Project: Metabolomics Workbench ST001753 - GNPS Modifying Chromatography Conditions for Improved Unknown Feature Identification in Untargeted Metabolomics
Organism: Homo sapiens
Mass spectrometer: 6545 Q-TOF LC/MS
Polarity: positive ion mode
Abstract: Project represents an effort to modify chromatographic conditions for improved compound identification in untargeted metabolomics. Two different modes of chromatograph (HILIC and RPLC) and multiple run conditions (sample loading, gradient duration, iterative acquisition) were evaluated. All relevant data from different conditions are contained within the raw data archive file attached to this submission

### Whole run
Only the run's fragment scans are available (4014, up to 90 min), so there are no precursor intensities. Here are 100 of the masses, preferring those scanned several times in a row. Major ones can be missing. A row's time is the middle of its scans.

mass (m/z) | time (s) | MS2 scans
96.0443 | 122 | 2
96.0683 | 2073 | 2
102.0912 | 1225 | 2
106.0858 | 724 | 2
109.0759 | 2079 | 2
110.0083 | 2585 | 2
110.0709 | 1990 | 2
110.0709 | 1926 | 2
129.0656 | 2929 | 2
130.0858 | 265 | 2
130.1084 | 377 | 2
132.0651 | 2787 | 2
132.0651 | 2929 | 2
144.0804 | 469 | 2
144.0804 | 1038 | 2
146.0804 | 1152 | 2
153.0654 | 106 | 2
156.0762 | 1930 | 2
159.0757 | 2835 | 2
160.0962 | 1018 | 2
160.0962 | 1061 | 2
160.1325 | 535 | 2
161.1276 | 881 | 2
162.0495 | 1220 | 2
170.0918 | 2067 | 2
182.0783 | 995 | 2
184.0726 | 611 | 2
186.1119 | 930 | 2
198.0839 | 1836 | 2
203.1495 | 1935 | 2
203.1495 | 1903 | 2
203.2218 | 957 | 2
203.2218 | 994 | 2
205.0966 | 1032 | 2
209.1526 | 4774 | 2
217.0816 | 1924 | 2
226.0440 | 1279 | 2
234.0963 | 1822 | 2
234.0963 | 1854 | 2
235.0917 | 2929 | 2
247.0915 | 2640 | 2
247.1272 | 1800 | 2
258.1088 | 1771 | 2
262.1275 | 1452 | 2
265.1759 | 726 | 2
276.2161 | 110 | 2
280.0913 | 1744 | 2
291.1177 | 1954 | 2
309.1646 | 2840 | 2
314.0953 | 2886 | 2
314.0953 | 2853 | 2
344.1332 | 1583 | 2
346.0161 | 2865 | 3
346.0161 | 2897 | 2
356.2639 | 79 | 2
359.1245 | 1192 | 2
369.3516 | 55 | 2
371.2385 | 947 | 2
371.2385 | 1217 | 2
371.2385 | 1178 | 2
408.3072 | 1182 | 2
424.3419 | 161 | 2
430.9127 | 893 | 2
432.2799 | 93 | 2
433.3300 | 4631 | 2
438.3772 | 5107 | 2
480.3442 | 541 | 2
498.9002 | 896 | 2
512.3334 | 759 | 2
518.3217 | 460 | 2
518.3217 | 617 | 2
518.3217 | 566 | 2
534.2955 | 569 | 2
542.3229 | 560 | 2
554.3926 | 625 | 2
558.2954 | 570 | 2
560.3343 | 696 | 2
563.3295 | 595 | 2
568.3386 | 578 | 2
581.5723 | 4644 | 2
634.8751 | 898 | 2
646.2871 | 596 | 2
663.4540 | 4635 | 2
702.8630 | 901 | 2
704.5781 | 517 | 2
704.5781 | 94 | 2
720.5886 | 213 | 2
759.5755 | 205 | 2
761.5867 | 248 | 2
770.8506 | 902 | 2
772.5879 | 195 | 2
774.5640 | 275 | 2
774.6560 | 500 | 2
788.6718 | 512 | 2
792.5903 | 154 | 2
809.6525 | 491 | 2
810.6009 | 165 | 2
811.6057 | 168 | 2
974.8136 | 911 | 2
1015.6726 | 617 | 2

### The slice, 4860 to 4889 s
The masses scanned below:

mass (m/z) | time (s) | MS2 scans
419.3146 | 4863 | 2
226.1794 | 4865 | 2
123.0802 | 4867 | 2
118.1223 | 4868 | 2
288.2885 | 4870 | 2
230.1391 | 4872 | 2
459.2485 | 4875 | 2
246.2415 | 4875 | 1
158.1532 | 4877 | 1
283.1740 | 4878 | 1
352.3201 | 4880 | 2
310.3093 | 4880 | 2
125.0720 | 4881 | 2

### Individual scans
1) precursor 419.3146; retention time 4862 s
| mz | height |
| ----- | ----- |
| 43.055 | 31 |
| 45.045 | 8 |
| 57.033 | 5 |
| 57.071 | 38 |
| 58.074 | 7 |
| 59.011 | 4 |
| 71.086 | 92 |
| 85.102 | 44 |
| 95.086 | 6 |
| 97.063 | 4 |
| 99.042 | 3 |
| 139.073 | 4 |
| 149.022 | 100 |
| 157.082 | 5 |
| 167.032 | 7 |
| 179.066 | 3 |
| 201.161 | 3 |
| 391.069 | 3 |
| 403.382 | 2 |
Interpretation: Tentative composition C26H43O4+. This spectrum alone may not be enough to confirm it. Confidence 0.67.
Annotated peaks:
  m/z 95.086 C7H11+
  m/z 85.102 C6H13+
  m/z 71.086 C5H11+
  m/z 57.071 C4H9+
  m/z 57.033 C3H5O+

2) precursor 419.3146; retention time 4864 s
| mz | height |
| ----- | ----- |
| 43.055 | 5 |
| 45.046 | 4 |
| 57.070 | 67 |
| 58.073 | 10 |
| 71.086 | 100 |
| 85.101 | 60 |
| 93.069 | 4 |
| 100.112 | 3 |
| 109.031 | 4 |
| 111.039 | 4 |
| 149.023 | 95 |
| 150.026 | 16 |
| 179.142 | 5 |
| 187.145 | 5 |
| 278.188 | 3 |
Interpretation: Formula candidates: C26H43O4+ 0.83. If C26H43O4+: assigned product ions: 179.142 C12H19O+, 149.023 C8H5O3+, 93.069 C7H9+, 85.101 C6H13+, 71.086 C5H11+, 57.070 C4H9+, 43.055 C3H7+. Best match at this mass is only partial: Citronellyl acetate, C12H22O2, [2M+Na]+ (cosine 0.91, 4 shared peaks).

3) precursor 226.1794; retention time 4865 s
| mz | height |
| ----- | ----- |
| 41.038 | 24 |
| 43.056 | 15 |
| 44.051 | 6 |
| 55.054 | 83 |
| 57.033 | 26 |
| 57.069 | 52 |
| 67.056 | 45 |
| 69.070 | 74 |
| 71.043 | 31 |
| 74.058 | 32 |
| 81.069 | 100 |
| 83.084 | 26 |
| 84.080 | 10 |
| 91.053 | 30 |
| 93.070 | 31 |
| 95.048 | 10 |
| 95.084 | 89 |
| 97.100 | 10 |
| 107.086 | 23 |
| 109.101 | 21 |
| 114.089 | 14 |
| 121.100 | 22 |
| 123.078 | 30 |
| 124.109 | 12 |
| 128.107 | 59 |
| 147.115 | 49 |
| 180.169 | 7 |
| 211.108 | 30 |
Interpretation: Ion formula C13H24NO2+; adduct and structure open. Confidence 0.97.
Annotated peaks:
  m/z 128.107 C7H14NO+ (loss of C6H10O)
  m/z 121.100 C9H13+
  m/z 109.101 C8H13+
  m/z 97.100 C7H13+
  m/z 95.084 C7H11+
  m/z 95.048 C6H7O+
  m/z 93.070 C7H9+
  m/z 91.053 C7H7+
  m/z 84.080 C5H10N+
  m/z 81.069 C6H9+
  m/z 69.070 C5H9+
  m/z 57.069 C4H9+
  m/z 57.033 C3H5O+
  m/z 55.054 C4H7+
  m/z 41.038 C3H5+

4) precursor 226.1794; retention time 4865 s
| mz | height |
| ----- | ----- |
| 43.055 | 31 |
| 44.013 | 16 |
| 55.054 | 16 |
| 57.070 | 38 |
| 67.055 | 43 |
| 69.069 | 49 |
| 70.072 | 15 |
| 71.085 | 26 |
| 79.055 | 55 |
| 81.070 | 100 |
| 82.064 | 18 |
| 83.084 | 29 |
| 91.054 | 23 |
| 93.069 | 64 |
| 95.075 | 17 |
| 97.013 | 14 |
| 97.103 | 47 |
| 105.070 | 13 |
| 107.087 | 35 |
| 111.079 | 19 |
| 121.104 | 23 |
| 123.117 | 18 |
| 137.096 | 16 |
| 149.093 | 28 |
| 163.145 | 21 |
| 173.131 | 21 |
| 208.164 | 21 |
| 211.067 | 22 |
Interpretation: Ion formula C13H24NO2+; adduct and structure open. Confidence 0.96.
Annotated peaks:
  m/z 137.096 C9H13O+ (loss of C4H11NO)
  m/z 123.117 C9H15+
  m/z 111.079 C7H11O+
  m/z 105.070 C8H9+
  m/z 91.054 C7H7+
  m/z 81.070 C6H9+
  m/z 79.055 C6H7+
  m/z 71.085 C5H11+
  m/z 69.069 C5H9+
  m/z 67.055 C5H7+
  m/z 57.070 C4H9+
  m/z 55.054 C4H7+
  m/z 43.055 C3H7+

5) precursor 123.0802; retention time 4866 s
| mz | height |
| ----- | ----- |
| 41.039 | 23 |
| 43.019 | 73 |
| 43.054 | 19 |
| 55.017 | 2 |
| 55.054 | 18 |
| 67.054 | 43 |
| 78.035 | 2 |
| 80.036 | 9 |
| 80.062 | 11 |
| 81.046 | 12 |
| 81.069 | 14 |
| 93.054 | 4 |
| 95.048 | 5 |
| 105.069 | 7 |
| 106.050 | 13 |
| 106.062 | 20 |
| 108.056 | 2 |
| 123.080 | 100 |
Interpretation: Ion formula C8H11O+; adduct and structure open. Confidence 0.99.
Annotated peaks:
  m/z 123.080 C8H11O+ precursor
  m/z 105.069 C8H9+ (loss of H2O)
  m/z 95.048 C6H7O+ (loss of C2H4)
  m/z 81.069 C6H9+ (loss of C2H2O)
  m/z 67.054 C5H7+ (loss of C3H4O)
  m/z 55.054 C4H7+ (loss of C4H4O)
  m/z 43.054 C3H7+ (loss of C5H4O)
  m/z 43.019 C2H3O+ (loss of C6H8)
  m/z 41.039 C3H5+ (loss of C5H6O)

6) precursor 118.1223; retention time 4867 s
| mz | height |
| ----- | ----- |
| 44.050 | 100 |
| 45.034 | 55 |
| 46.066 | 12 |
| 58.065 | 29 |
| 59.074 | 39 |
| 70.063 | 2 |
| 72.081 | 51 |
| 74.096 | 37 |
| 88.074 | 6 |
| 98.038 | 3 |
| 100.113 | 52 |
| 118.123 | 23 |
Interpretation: Putatively N,N-Diethylethanolamine (C6H15NO, [M+H]+): CCN(CC)CCO.
Annotated peaks:
  m/z 118.123 C6H16NO+ precursor
  m/z 100.113 C6H14N+ (loss of H2O)
  m/z 74.096 C4H12N+ (loss of C2H4O)
  m/z 72.081 C4H10N+ (loss of C2H6O)
  m/z 58.065 C3H8N+ (loss of C3H8O)
  m/z 46.066 C2H8N+ (loss of C4H8O)
  m/z 44.050 C2H6N+ (loss of C4H10O)

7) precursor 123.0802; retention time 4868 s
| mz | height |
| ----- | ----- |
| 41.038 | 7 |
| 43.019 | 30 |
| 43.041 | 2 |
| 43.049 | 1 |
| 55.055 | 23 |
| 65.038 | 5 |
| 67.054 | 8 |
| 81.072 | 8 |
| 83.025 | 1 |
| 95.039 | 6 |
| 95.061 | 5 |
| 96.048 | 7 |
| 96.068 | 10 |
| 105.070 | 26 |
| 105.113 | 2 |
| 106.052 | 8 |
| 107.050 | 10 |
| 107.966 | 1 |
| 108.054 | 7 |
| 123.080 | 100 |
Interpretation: Ion formula C8H11O+; adduct and structure open. This scan alone may not settle the call.

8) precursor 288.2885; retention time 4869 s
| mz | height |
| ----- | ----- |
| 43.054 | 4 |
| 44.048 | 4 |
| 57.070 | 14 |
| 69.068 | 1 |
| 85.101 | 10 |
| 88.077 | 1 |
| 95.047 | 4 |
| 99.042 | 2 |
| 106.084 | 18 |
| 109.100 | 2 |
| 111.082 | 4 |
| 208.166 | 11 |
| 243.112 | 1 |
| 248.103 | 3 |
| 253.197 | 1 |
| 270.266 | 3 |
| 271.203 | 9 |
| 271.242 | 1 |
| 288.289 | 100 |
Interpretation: Tentative composition C17H38NO2+.

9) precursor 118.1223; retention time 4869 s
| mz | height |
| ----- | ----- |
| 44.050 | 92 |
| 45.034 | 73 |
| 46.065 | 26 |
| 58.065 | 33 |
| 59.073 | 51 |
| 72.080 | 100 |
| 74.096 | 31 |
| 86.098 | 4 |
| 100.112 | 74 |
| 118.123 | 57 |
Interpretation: [M+H]+ of N,N-Diethylethanolamine (C6H15NO); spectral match. CCN(CC)CCO.
Annotated peaks:
  m/z 118.123 C6H16NO+ precursor
  m/z 100.112 C6H14N+ (loss of H2O)
  m/z 74.096 C4H12N+ (loss of C2H4O)
  m/z 72.080 C4H10N+ (loss of C2H6O)
  m/z 58.065 C3H8N+ (loss of C3H8O)
  m/z 46.065 C2H8N+ (loss of C4H8O)
  m/z 45.034 C2H5O+ (loss of C4H11N)
  m/z 44.050 C2H6N+ (loss of C4H10O)

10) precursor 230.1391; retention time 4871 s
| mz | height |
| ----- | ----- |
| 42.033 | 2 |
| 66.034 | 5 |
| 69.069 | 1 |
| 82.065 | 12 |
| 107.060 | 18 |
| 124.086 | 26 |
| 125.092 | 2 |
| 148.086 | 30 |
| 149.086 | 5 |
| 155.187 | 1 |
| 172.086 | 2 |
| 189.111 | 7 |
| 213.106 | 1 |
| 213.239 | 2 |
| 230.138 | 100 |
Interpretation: Ion formula C12H16N5+; adduct and structure open. Confidence 0.94. Likely class: Diazines.
Annotated peaks:
  m/z 230.138 C12H16N5+ precursor
  m/z 172.086 C10H10N3+ (loss of C2H6N2)
  m/z 124.086 C6H10N3+
  m/z 107.060 C6H7N2+
  m/z 82.065 C5H8N+
  m/z 66.034 C4H4N+
  m/z 42.033 C2H4N+

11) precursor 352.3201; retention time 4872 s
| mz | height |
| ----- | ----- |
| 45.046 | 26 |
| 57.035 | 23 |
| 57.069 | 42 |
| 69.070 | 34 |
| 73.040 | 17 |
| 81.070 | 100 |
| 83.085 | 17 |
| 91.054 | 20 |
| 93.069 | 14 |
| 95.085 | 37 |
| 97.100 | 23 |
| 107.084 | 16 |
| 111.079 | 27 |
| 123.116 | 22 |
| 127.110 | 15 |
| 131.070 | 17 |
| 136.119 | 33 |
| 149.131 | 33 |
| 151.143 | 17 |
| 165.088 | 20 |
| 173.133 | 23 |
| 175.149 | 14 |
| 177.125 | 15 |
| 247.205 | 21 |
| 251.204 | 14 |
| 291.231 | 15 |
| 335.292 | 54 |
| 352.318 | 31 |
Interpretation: Ion formula C22H42NO2+; adduct and structure open. Confidence 0.97.
Annotated peaks:
  m/z 352.318 C22H42NO2+ precursor
  m/z 335.292 C22H39O2+ (loss of NH3)
  m/z 175.149 C13H19+
  m/z 173.133 C13H17+
  m/z 123.116 C9H15+
  m/z 111.079 C7H11O+
  m/z 95.085 C7H11+
  m/z 93.069 C7H9+
  m/z 91.054 C7H7+
  m/z 83.085 C6H11+
  m/z 81.070 C6H9+
  m/z 69.070 C5H9+
  m/z 57.069 C4H9+

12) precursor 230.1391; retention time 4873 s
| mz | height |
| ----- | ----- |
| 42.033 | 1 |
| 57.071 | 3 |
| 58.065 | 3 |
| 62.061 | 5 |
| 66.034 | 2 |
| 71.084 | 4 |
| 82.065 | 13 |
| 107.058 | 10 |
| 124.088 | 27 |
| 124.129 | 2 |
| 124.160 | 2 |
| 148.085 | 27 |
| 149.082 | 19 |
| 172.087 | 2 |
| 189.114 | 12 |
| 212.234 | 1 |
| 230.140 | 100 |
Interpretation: Ion formula C12H16N5+; adduct and structure open. This scan alone may not settle the call.

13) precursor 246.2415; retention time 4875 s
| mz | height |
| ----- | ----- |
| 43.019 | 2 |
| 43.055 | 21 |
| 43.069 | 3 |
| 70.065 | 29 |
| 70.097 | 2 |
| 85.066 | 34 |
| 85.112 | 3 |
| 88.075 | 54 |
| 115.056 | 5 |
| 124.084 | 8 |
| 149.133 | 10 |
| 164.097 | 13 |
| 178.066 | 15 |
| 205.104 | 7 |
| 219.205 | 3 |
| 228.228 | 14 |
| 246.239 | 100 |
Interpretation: Low-mass fragments fit 88.075 C4H10NO+, 43.055 C3H7+. No confident formula. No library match.

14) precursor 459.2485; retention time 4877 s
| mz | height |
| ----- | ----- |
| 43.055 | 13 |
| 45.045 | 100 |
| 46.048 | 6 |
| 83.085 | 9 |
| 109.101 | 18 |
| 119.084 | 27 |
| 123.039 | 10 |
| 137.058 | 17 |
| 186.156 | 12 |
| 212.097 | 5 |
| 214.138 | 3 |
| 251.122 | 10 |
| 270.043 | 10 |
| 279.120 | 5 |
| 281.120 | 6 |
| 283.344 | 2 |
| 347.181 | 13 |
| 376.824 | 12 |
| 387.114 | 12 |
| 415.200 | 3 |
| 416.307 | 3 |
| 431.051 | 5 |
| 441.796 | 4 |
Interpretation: Low-mass fragments fit 109.101 C8H13+, 83.085 C6H11+, 43.055 C3H7+. No confident formula. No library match.

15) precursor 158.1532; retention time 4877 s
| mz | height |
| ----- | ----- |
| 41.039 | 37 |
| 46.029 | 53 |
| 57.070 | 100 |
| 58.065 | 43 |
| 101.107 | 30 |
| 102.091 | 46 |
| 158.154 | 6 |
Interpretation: Ion C9H20NO+, likely [M+H]+ of C9H19NO; structure open. Confidence 0.95.
Annotated peaks:
  m/z 158.154 C9H20NO+ precursor
  m/z 102.091 C5H12NO+ (loss of C4H8)
  m/z 58.065 C3H8N+
  m/z 57.070 C4H9+
  m/z 46.029 CH4NO+
  m/z 41.039 C3H5+

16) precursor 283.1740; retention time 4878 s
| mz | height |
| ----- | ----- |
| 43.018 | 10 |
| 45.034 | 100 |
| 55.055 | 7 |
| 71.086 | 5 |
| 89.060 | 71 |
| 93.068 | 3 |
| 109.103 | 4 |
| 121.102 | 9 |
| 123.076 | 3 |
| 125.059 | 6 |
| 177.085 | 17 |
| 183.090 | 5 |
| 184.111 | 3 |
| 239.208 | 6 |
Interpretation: C12H26O7, seen as [M+H]+; assigned to Hexaethylene glycol, OCCOCCOCCOCCOCCOCCO. Confidence 0.93.
Candidates for C12H26O7 [M+H]+, with the chance of each:
  Hexaethylene glycol, OCCOCCOCCOCCOCCOCCO (93%)
  something else (7%)
Annotated peaks:
  m/z 125.059 C7H9O2+
  m/z 121.102 C9H13+
  m/z 89.060 C4H9O2+ from *CCOCCO
  m/z 71.086 C5H11+
  m/z 45.034 C2H5O+
  m/z 43.018 C2H3O+

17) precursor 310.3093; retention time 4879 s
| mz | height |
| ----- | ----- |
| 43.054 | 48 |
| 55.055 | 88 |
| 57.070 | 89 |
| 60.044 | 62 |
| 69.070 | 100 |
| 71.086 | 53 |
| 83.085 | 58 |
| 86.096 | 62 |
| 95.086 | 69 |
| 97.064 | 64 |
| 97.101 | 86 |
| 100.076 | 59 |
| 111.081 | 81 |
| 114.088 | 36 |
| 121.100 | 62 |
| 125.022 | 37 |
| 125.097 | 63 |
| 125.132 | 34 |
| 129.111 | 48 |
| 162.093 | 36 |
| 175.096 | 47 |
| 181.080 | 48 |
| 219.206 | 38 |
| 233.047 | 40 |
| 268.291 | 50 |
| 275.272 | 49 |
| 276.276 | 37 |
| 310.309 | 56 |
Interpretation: Tentatively the lipid FA 20:1 amide (C20H39NO, [M+H]+). Confidence 0.55.
Annotated peaks:
  m/z 310.309 C20H40NO+ precursor
  m/z 275.272 C20H35+ (loss of H2O + NH3)
  m/z 125.132 C9H17+
  m/z 125.097 C8H13O+
  m/z 121.100 C9H13+
  m/z 111.081 C7H11O+
  m/z 100.076 C5H10NO+
  m/z 97.101 C7H13+
  m/z 97.064 C6H9O+
  m/z 95.086 C7H11+
  m/z 86.096 C5H12N+
  m/z 83.085 C6H11+
  m/z 71.086 C5H11+
  m/z 69.070 C5H9+
  m/z 60.044 C2H6NO+
  m/z 57.070 C4H9+
  m/z 43.054 C3H7+

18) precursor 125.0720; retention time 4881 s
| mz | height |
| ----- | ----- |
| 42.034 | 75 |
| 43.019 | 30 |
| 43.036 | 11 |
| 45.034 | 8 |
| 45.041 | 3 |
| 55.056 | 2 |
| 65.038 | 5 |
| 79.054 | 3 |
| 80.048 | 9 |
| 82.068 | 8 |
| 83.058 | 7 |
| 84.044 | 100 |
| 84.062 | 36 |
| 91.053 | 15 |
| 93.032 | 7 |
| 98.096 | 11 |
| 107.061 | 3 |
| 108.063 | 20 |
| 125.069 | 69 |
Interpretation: Low-mass fragments fit 84.044 C4H6NO+, 45.034 C2H5O+, 43.019 C2H3O+, 42.034 C2H4N+. Commonly read as 84.044 (glutamate or glutamine fragment), though other structures fit. No confident formula. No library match.

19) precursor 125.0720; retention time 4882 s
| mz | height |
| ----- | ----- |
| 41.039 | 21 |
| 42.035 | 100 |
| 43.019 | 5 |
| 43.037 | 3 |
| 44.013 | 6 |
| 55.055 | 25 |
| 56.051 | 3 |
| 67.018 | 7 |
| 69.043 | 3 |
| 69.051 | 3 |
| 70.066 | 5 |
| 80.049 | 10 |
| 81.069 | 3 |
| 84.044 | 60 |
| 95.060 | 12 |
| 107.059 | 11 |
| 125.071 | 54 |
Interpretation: Ion formula C6H9N2O+; adduct and structure open. Confidence 0.91.
Annotated peaks:
  m/z 125.071 C6H9N2O+ precursor
  m/z 95.060 C5H7N2+ (loss of CH2O)
  m/z 84.044 C4H6NO+ (loss of C2H3N)
  m/z 80.049 C5H6N+ (loss of CH3NO)
  m/z 70.066 C4H8N+ (loss of C2HNO)
  m/z 67.018 C4H3O+ (loss of C2H6N2)
  m/z 55.055 C4H7+ (loss of C2H2N2O)
  m/z 44.013 CH2NO+ (loss of C5H7N)
  m/z 42.035 C2H4N+ (loss of C4H5NO)
  m/z 41.039 C3H5+ (loss of C3H4N2O)

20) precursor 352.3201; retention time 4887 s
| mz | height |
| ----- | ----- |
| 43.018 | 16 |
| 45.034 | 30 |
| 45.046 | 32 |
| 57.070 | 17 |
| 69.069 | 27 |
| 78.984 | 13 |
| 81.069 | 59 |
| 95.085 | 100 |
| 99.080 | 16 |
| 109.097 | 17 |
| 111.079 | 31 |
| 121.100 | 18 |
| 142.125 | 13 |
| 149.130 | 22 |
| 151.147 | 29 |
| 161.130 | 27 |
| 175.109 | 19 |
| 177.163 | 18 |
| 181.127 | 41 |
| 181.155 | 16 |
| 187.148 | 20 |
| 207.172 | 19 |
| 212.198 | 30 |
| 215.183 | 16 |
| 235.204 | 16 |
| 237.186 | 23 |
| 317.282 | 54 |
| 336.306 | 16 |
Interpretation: Tentative composition C22H42NO2+. Confidence 0.80.
Annotated peaks:
  m/z 317.282 C22H37O+ (loss of H2O + NH3)
  m/z 237.186 C15H25O2+
  m/z 235.204 C16H27O+
  m/z 187.148 C14H19+
  m/z 177.163 C13H21+
  m/z 151.147 C11H19+
  m/z 121.100 C9H13+
  m/z 99.080 C6H11O+
  m/z 95.085 C7H11+
  m/z 81.069 C6H9+
  m/z 69.069 C5H9+
  m/z 57.070 C4H9+
  m/z 45.034 C2H5O+
  m/z 43.018 C2H3O+

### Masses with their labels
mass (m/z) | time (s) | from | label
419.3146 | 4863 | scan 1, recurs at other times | tentatively C26H43O4+ (perhaps background, or a peak's tail)
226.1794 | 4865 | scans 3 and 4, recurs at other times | C13H24NO2+ (perhaps background, or a peak's tail)
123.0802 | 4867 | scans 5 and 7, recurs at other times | C8H11O+ (perhaps background, or a peak's tail)
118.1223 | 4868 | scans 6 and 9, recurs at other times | putatively N,N-Diethylethanolamine, C6H15NO [M+H]+, usually a lab contaminant (perhaps background, or a peak's tail)
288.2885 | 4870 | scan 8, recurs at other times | tentatively C17H38NO2+ (perhaps background, or a peak's tail)
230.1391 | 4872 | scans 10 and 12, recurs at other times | C12H16N5+ (perhaps background, or a peak's tail)
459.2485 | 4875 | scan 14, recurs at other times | unlabelled (perhaps background, or a peak's tail)
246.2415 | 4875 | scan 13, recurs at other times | unlabelled (perhaps background, or a peak's tail)
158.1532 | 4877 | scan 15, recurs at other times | probably C9H19NO [M+H]+ (perhaps background, or a peak's tail)
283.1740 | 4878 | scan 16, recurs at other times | Hexaethylene glycol, C12H26O7 [M+H]+, usually a lab contaminant (perhaps background, or a peak's tail)
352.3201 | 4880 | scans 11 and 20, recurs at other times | C22H42NO2+ (perhaps background, or a peak's tail)
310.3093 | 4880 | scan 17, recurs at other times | tentatively FA 20:1 amide, C20H39NO [M+H]+ (perhaps background, or a peak's tail)
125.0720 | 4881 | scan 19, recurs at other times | C6H9N2O+ (perhaps background, or a peak's tail)